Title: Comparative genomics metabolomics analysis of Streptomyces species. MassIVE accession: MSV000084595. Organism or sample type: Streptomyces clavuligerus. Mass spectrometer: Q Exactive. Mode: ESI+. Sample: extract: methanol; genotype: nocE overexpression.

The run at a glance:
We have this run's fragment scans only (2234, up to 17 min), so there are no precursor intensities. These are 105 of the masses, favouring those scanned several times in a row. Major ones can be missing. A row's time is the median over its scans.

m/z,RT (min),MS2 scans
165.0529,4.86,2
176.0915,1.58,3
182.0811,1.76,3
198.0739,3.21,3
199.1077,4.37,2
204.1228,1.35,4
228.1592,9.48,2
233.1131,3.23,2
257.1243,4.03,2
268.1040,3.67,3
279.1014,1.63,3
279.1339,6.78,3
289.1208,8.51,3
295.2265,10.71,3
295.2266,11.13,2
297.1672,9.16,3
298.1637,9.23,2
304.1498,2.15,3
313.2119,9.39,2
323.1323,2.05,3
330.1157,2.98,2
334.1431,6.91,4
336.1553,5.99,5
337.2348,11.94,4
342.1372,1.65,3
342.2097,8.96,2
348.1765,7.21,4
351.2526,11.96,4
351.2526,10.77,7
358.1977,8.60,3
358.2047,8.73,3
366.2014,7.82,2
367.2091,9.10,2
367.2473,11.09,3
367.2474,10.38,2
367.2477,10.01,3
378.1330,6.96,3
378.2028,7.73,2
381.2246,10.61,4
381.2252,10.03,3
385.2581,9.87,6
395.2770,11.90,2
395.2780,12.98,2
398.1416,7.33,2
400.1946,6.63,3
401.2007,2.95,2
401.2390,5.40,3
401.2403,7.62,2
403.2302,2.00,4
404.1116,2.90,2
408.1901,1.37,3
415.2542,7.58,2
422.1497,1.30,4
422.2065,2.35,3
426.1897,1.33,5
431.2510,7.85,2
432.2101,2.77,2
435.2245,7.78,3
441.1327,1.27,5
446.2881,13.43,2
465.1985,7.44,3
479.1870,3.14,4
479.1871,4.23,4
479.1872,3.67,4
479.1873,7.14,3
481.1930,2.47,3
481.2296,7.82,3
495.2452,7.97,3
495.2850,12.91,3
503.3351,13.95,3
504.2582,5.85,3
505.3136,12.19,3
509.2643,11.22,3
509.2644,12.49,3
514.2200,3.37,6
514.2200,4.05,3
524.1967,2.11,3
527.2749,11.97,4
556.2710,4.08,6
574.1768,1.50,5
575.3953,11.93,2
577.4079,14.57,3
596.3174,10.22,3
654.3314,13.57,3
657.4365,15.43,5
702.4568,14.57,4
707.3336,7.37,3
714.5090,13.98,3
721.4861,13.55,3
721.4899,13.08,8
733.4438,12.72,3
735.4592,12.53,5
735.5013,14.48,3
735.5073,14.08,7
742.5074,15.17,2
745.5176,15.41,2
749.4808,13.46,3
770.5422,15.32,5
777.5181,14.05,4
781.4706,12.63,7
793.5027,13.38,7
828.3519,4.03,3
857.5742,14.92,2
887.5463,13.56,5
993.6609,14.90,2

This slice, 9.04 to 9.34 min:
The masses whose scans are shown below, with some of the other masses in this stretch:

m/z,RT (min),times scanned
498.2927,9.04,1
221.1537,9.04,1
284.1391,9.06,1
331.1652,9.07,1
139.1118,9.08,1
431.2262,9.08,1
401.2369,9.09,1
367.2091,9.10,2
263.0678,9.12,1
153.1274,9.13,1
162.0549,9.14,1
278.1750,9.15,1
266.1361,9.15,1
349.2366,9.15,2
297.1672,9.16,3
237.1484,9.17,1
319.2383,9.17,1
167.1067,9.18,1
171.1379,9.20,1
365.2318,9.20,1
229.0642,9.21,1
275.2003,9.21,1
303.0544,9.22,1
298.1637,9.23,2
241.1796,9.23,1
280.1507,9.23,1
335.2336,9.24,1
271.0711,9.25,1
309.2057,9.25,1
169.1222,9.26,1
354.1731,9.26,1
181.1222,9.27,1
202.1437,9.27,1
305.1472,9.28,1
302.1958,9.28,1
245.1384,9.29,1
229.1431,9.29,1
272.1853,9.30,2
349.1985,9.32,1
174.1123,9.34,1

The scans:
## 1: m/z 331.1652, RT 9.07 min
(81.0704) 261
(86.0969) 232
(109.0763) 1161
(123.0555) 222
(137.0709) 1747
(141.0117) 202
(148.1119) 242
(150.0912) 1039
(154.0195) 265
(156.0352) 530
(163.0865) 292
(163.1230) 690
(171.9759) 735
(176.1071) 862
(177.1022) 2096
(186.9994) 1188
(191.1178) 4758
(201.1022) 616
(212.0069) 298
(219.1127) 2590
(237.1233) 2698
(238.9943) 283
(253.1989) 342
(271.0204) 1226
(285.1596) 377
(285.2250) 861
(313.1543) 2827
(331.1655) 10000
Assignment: C18H23N2O4+; most likely C18H22N2O4 as [M+H]+. No structure assigned.
Peak assignments: 331.1655 C18H23N2O4+ (precursor); 313.1543 C18H21N2O3+; 285.1596 C17H21N2O2+; 237.1233 C12H17N2O3+; 219.1127 C12H15N2O2+; 201.1022 C12H13N2O+; 191.1178 C11H15N2O+; 177.1022 C10H13N2O+; 176.1071 C11H14NO+; 163.1230 C10H15N2+; 163.0865 C9H11N2O+; 150.0912 C9H12NO+; 148.1119 C10H14N+; 137.0709 C7H9N2O+; 123.0555 C6H7N2O+; 109.0763 C6H9N2+; 86.0969 C5H12N+; 81.0704 C6H9+

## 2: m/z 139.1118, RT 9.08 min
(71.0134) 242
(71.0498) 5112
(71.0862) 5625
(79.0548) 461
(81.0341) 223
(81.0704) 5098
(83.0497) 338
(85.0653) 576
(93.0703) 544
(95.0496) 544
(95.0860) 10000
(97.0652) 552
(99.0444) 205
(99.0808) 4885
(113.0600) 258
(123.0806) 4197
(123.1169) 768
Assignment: Composition C9H15O+; not identified further.
Peak assignments: 123.0806 C8H11O+; 99.0808 C6H11O+; 97.0652 C6H9O+; 95.0860 C7H11+; 95.0496 C6H7O+; 93.0703 C7H9+; 85.0653 C5H9O+; 81.0704 C6H9+; 79.0548 C6H7+; 71.0862 C5H11+; 71.0498 C4H7O+

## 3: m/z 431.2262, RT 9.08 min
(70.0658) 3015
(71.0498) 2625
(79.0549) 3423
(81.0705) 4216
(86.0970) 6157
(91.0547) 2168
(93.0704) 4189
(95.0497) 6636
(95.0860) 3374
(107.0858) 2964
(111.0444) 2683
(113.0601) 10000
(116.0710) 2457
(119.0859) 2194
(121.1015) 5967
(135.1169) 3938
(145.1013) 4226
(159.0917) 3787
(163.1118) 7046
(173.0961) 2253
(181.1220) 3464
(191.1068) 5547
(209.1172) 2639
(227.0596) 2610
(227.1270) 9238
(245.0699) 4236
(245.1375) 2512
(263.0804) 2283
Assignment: Small ions: 163.1118 C11H15O+, 159.0917 C10H11N2+, 145.1013 C11H13+, 135.1169 C10H15+, 121.1015 C9H13+, 119.0859 C9H11+, 116.0710 C5H10NO2+, 113.0601 C6H9O2+, 111.0444 C6H7O2+, 107.0858 C8H11+, 95.0860 C7H11+, 95.0497 C6H7O+, 93.0704 C7H9+, 91.0547 C7H7+, 86.0970 C5H12N+, 81.0705 C6H9+, 79.0549 C6H7+, 71.0498 C4H7O+, 70.0658 C4H8N+.

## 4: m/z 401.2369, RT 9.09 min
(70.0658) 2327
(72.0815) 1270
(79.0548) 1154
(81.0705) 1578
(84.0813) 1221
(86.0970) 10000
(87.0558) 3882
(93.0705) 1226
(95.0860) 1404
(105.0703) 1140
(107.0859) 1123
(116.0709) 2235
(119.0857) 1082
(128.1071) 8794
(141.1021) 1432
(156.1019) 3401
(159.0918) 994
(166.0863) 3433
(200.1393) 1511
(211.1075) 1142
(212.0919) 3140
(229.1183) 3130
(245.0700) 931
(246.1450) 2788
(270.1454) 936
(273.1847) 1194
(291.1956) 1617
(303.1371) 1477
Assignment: Small ions: 159.0918 C10H11N2+, 156.1019 C8H14NO2+, 141.1021 C7H13N2O+, 128.1071 C7H14NO+, 119.0857 C9H11+, 116.0709 C5H10NO2+, 107.0859 C8H11+, 105.0703 C8H9+, 95.0860 C7H11+, 93.0705 C7H9+, 87.0558 C3H7N2O+, 86.0970 C5H12N+, 84.0813 C5H10N+, 81.0705 C6H9+, 79.0548 C6H7+, 72.0815 C4H10N+, 70.0658 C4H8N+.

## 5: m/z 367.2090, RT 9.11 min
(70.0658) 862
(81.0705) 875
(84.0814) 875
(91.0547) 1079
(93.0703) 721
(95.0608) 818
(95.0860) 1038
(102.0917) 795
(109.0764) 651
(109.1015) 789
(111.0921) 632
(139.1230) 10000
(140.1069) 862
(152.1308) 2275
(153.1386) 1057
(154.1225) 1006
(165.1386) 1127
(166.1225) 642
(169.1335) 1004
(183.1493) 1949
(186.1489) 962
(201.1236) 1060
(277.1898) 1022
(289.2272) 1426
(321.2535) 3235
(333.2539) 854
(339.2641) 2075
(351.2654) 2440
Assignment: Ion formula probably C18H32NaO6+. This spectrum alone may not be enough to confirm it. Much of the strong signal is not assigned to this ion.

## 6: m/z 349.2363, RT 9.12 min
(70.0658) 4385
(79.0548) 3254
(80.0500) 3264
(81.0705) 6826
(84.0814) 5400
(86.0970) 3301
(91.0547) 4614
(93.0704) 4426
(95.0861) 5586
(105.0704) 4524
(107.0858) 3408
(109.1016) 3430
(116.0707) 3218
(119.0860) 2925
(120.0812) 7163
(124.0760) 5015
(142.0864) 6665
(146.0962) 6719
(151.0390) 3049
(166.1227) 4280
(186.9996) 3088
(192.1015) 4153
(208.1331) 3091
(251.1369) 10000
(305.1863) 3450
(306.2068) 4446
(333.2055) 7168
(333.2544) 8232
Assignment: Small ions: 146.0962 C10H12N+, 142.0864 C7H12NO2+, 124.0760 C7H10NO+, 120.0812 C8H10N+, 119.0860 C9H11+, 116.0707 C5H10NO2+, 109.1016 C8H13+, 107.0858 C8H11+, 105.0704 C8H9+, 95.0861 C7H11+, 93.0704 C7H9+, 91.0547 C7H7+, 86.0970 C5H12N+, 84.0814 C5H10N+, 81.0705 C6H9+, 80.0500 C5H6N+, 79.0548 C6H7+, 70.0658 C4H8N+.

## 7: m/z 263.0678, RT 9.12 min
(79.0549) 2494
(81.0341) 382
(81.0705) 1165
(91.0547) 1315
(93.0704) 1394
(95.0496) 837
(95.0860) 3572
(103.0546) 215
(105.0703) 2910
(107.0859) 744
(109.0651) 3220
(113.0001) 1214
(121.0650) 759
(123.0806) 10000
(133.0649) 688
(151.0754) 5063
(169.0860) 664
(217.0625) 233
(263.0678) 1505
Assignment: Ion formula probably C10H16O6P+.
Peak assignments: 263.0678 C10H16O6P+ (precursor); 169.0860 C9H13O3+; 151.0754 C9H11O2+; 133.0649 C9H9O+; 123.0806 C8H11O+; 121.0650 C8H9O+; 113.0001 CH6O4P+; 109.0651 C7H9O+; 107.0859 C8H11+; 105.0703 C8H9+; 95.0860 C7H11+; 95.0496 C6H7O+; 93.0704 C7H9+; 91.0547 C7H7+; 81.0705 C6H9+; 79.0549 C6H7+
Chance of each structure for C10H15O6P [M+H]+: COP1(=O)OCC2COC(=O)C2=C(C(C)C)O1 13%; CCCC1=C2C(=O)OCC2COP(=O)(OC)O1 3%; other 84%

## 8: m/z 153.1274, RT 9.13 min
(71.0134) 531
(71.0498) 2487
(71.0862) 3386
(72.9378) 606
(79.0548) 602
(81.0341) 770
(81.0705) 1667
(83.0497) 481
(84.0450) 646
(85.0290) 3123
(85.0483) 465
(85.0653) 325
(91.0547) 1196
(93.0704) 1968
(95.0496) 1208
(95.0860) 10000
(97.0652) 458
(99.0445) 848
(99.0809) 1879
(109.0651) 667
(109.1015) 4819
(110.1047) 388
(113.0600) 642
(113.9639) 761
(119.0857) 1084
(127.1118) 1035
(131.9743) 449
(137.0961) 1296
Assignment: Composition C10H17O+; not identified further.
Peak assignments: 137.0961 C9H13O+; 127.1118 C8H15O+; 119.0857 C9H11+; 109.1015 C8H13+; 109.0651 C7H9O+; 99.0809 C6H11O+; 97.0652 C6H9O+; 95.0860 C7H11+; 95.0496 C6H7O+; 93.0704 C7H9+; 91.0547 C7H7+; 83.0497 C5H7O+; 81.0705 C6H9+; 81.0341 C5H5O+; 79.0548 C6H7+; 71.0862 C5H11+; 71.0498 C4H7O+

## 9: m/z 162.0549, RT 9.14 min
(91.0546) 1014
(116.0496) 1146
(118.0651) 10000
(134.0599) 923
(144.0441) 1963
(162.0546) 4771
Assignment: C9H7NO2, seen as [M+H]+. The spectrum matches Indole-3-carboxylic acid, O=C(O)c1c[nH]c2ccccc12 (MSI level 2). Class: Organoheterocyclic compounds / Indoles and derivatives.
Peak assignments: 162.0546 C9H8NO2+ (precursor); 144.0441 C9H6NO+; 134.0599 C8H8NO+; 118.0651 C8H8N+; 116.0496 C8H6N+; 91.0546 C7H7+

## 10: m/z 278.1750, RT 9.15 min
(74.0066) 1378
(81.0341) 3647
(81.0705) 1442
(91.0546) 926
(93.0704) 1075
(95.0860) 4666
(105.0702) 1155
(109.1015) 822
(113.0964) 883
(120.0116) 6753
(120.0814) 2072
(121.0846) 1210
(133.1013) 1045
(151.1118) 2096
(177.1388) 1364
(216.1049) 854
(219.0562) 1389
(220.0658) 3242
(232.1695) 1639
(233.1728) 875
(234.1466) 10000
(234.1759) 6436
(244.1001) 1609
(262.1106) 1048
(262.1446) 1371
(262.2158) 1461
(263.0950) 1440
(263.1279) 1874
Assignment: C16H24NO3+; most likely C16H23NO3 as [M+H]+. No structure assigned.

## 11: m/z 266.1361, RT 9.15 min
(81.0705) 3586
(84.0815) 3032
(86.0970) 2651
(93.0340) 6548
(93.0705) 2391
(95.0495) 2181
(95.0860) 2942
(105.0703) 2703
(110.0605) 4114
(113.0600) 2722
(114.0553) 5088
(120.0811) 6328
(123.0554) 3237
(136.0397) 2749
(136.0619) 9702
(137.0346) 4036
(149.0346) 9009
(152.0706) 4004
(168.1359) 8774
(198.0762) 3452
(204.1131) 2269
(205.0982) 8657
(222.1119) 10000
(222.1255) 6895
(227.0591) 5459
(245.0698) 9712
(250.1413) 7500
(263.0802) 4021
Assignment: Composition C12H21NNaO4+; not identified further. This scan alone may not settle the call.

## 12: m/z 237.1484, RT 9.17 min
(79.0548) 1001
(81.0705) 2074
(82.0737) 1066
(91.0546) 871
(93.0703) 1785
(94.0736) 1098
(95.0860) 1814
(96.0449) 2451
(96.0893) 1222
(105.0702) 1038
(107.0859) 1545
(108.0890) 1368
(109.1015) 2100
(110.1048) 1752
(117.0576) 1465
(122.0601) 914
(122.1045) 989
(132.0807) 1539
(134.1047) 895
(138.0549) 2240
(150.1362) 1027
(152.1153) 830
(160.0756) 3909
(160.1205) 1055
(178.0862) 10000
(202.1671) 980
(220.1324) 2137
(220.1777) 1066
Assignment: Ion formula probably C14H21O3+. Much of the strong signal is not assigned to this ion.

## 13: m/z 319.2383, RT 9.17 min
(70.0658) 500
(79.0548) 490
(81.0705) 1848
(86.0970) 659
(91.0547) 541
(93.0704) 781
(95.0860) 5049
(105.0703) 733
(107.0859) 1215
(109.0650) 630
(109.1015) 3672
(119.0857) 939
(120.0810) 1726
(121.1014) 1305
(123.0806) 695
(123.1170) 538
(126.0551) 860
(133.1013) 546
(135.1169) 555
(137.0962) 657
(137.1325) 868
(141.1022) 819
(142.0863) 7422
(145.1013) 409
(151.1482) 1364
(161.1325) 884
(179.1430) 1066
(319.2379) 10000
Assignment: Ranked ion formulas (unconfirmed): C19H31N2O2+ 0.50. Top candidate: [M+H]+ of C19H30N2O2. Under C19H31N2O2+: peaks explained: 179.1430 C12H19O+, 161.1325 C12H17+, 151.1482 C11H19+, 145.1013 C11H13+, 142.0863 C7H12NO2+, 141.1022 C7H13N2O+, 137.1325 C10H17+, 137.0962 C9H13O+, 135.1169 C10H15+, 133.1013 C10H13+, 126.0551 C6H8NO2+, 123.1170 C9H15+, 123.0806 C8H11O+, 121.1014 C9H13+, 120.0810 C8H10N+, 119.0857 C9H11+, 109.1015 C8H13+, 109.0650 C7H9O+, 107.0859 C8H11+, 105.0703 C8H9+, 95.0860 C7H11+, 93.0704 C7H9+, 91.0547 C7H7+, 86.0970 C5H12N+, 81.0705 C6H9+, 79.0548 C6H7+, 70.0658 C4H8N+.

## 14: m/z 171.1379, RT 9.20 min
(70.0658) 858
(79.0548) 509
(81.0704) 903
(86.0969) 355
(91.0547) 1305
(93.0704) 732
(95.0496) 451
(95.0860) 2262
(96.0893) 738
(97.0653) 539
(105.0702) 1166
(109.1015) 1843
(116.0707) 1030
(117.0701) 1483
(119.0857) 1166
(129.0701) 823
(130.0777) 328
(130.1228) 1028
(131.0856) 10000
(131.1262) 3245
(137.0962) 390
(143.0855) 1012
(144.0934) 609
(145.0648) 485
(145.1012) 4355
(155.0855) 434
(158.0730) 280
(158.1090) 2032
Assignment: C10H19O2+; most likely C10H18O2 as [M+H]+. No structure assigned. Much of the strong signal is not assigned to this ion.

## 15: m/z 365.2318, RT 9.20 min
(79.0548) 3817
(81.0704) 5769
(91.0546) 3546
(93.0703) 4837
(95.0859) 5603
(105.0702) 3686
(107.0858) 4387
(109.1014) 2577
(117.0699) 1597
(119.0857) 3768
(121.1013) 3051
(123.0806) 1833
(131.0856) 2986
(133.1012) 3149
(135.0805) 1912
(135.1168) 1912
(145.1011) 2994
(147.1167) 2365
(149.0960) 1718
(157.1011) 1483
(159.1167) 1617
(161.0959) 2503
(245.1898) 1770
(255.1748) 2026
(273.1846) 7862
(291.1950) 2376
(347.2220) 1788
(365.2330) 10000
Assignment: Composition C21H33O5+; not identified further.
Peak assignments: 365.2330 C21H33O5+ (precursor); 347.2220 C21H31O4+; 291.1950 C18H27O3+; 273.1846 C18H25O2+; 255.1748 C18H23O+; 245.1898 C17H25O+; 161.0959 C11H13O+; 159.1167 C12H15+; 157.1011 C12H13+; 149.0960 C10H13O+; 147.1167 C11H15+; 145.1011 C11H13+; 135.1168 C10H15+; 135.0805 C9H11O+; 133.1012 C10H13+; 131.0856 C10H11+; 123.0806 C8H11O+; 121.1013 C9H13+; 119.0857 C9H11+; 117.0699 C9H9+; 109.1014 C8H13+; 107.0858 C8H11+; 105.0702 C8H9+; 95.0859 C7H11+; 93.0703 C7H9+; 91.0546 C7H7+; 81.0704 C6H9+; 79.0548 C6H7+

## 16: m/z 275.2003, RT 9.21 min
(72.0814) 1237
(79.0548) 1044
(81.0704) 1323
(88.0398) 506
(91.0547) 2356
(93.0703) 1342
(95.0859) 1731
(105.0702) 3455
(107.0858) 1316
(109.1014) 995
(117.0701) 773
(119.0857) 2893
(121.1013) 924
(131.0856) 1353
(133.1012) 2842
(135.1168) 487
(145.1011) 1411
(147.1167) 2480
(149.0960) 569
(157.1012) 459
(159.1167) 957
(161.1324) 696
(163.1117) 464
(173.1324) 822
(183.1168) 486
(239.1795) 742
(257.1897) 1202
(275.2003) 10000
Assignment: Composition C18H27O2+; not identified further. Likely class: Fatty Acyls.
Peak assignments: 275.2003 C18H27O2+ (precursor); 257.1897 C18H25O+; 239.1795 C18H23+; 173.1324 C13H17+; 163.1117 C11H15O+; 161.1324 C12H17+; 159.1167 C12H15+; 157.1012 C12H13+; 149.0960 C10H13O+; 147.1167 C11H15+; 145.1011 C11H13+; 135.1168 C10H15+; 133.1012 C10H13+; 131.0856 C10H11+; 121.1013 C9H13+; 119.0857 C9H11+; 117.0701 C9H9+; 109.1014 C8H13+; 107.0858 C8H11+; 105.0702 C8H9+; 95.0859 C7H11+; 93.0703 C7H9+; 91.0547 C7H7+; 81.0704 C6H9+; 79.0548 C6H7+

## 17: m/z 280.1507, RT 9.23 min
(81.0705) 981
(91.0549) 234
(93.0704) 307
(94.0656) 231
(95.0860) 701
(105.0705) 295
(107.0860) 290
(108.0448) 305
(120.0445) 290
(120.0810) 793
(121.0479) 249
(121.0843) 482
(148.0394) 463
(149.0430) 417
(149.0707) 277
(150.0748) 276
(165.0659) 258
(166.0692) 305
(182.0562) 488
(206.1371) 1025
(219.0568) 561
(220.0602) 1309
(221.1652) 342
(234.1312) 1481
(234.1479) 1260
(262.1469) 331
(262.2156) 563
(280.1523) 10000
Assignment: Small ions: 107.0860 C8H11+, 95.0860 C7H11+, 94.0656 C6H8N+, 93.0704 C7H9+, 81.0705 C6H9+.

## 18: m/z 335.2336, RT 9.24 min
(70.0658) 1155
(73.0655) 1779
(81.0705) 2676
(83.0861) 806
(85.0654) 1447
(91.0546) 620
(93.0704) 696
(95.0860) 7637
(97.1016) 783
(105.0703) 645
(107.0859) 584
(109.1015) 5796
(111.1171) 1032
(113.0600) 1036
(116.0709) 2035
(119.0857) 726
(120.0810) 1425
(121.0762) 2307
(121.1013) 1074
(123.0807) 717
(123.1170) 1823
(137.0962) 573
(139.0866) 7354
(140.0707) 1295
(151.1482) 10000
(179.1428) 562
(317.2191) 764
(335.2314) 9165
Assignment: Ranked ion formulas (unconfirmed): C19H31N2O3+ 0.58. Top candidate: [M+H]+ of C19H30N2O3. Under C19H31N2O3+: assigned product ions: 179.1428 C12H19O+, 151.1482 C11H19+, 140.0707 C7H10NO2+, 139.0866 C7H11N2O+, 137.0962 C9H13O+, 123.1170 C9H15+, 121.1013 C9H13+, 121.0762 C7H9N2+, 120.0810 C8H10N+, 119.0857 C9H11+, 116.0709 C5H10NO2+, 113.0600 C6H9O2+, 111.1171 C8H15+, 109.1015 C8H13+, 107.0859 C8H11+, 105.0703 C8H9+, 97.1016 C7H13+, 95.0860 C7H11+, 93.0704 C7H9+, 91.0546 C7H7+, 85.0654 C5H9O+, 83.0861 C6H11+, 81.0705 C6H9+, 73.0655 C4H9O+, 70.0658 C4H8N+.

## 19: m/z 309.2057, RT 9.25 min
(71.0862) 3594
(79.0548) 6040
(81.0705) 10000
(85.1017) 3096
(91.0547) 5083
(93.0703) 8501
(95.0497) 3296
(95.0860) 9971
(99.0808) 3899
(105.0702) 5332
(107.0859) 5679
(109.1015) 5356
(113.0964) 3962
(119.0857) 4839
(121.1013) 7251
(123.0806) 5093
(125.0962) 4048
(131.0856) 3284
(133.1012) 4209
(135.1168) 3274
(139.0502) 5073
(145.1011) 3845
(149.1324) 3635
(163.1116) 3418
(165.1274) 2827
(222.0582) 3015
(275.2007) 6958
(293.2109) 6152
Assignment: Composition C18H29O4+; not identified further.
Peak assignments: 165.1274 C11H17O+; 163.1116 C11H15O+; 149.1324 C11H17+; 145.1011 C11H13+; 135.1168 C10H15+; 133.1012 C10H13+; 131.0856 C10H11+; 125.0962 C8H13O+; 123.0806 C8H11O+; 121.1013 C9H13+; 119.0857 C9H11+; 113.0964 C7H13O+; 109.1015 C8H13+; 107.0859 C8H11+; 105.0702 C8H9+; 99.0808 C6H11O+; 95.0860 C7H11+; 95.0497 C6H7O+; 93.0703 C7H9+; 91.0547 C7H7+; 85.1017 C6H13+; 81.0705 C6H9+; 79.0548 C6H7+; 71.0862 C5H11+

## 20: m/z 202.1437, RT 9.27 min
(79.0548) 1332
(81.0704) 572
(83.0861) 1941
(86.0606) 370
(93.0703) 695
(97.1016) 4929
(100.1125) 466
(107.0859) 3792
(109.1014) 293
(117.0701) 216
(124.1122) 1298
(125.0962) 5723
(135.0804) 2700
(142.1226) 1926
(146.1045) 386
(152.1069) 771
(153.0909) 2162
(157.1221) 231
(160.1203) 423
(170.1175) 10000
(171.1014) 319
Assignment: C10H20NO3+; most likely C10H19NO3 as [M+H]+. No structure assigned. Likely class: Fatty Acyls.
Peak assignments: 170.1175 C9H16NO2+; 153.0909 C9H13O2+; 152.1069 C9H14NO+; 142.1226 C8H16NO+; 135.0804 C9H11O+; 125.0962 C8H13O+; 124.1122 C8H14N+; 107.0859 C8H11+; 100.1125 C6H14N+; 97.1016 C7H13+; 93.0703 C7H9+; 83.0861 C6H11+; 81.0704 C6H9+; 79.0548 C6H7+
Chance of each structure for C10H19NO3 [M+H]+: methyl 9-amino-9-oxononanoate, COC(=O)CCCCCCCC(N)=O 42%; 10-amino-10-oxodecanoic acid, NC(=O)CCCCCCCCC(=O)O 3%; 8-amino-3,6-dimethyl-8-oxooctanoic acid, CC(CCC(C)CC(=O)O)CC(N)=O 3%; other 52%

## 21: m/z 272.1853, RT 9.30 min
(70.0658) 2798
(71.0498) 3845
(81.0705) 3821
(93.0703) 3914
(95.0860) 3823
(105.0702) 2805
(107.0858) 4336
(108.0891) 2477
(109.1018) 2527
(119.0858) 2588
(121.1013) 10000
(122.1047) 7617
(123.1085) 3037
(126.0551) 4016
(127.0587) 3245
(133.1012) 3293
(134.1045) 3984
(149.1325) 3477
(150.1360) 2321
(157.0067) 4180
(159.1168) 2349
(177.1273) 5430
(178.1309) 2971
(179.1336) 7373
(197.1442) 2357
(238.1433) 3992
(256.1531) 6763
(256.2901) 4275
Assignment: Composition C14H26NO4+; not identified further.
Peak assignments: 238.1433 C13H20NO3+; 177.1273 C12H17O+; 159.1168 C12H15+; 149.1325 C11H17+; 133.1012 C10H13+; 121.1013 C9H13+; 119.0858 C9H11+; 109.1018 C8H13+; 107.0858 C8H11+; 105.0702 C8H9+; 95.0860 C7H11+; 93.0703 C7H9+; 81.0705 C6H9+; 71.0498 C4H7O+

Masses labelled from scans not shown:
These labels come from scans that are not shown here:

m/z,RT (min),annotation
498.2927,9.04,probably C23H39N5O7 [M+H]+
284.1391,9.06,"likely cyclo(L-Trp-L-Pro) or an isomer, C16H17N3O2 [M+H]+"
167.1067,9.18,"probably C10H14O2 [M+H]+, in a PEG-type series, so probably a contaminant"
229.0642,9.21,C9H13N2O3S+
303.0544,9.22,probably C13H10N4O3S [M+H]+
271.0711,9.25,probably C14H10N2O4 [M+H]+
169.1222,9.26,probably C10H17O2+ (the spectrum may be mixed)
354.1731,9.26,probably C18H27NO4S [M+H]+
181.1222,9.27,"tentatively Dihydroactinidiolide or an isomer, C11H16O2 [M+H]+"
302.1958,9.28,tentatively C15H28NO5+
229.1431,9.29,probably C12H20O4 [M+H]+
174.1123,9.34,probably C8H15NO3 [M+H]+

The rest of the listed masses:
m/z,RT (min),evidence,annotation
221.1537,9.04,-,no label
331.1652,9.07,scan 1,probably C18H22N2O4 [M+H]+
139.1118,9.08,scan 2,C9H15O+
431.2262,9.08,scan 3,no label
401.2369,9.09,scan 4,no label
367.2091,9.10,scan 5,tentatively C18H32NaO6+ (the spectrum may be mixed)
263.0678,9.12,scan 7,tentatively C10H16O6P+
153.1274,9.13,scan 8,C10H17O+
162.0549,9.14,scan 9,"putatively Indole-3-carboxylic acid, C9H7NO2 [M+H]+"
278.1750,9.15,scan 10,probably C16H23NO3 [M+H]+
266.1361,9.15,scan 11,probably C12H21NNaO4+
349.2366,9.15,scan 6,no label
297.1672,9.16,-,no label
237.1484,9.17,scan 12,tentatively C14H21O3+ (the spectrum may be mixed)
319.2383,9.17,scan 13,no label
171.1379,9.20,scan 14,probably C10H18O2 [M+H]+ (the spectrum may be mixed)
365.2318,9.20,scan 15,C21H33O5+
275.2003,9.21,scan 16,C18H27O2+
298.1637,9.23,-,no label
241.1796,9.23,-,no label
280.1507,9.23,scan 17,no label
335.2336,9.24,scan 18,no label
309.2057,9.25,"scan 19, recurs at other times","C18H29O4+ (perhaps background, or a peak's tail)"
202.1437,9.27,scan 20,probably C10H19NO3 [M+H]+
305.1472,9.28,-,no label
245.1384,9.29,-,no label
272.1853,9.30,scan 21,C14H26NO4+
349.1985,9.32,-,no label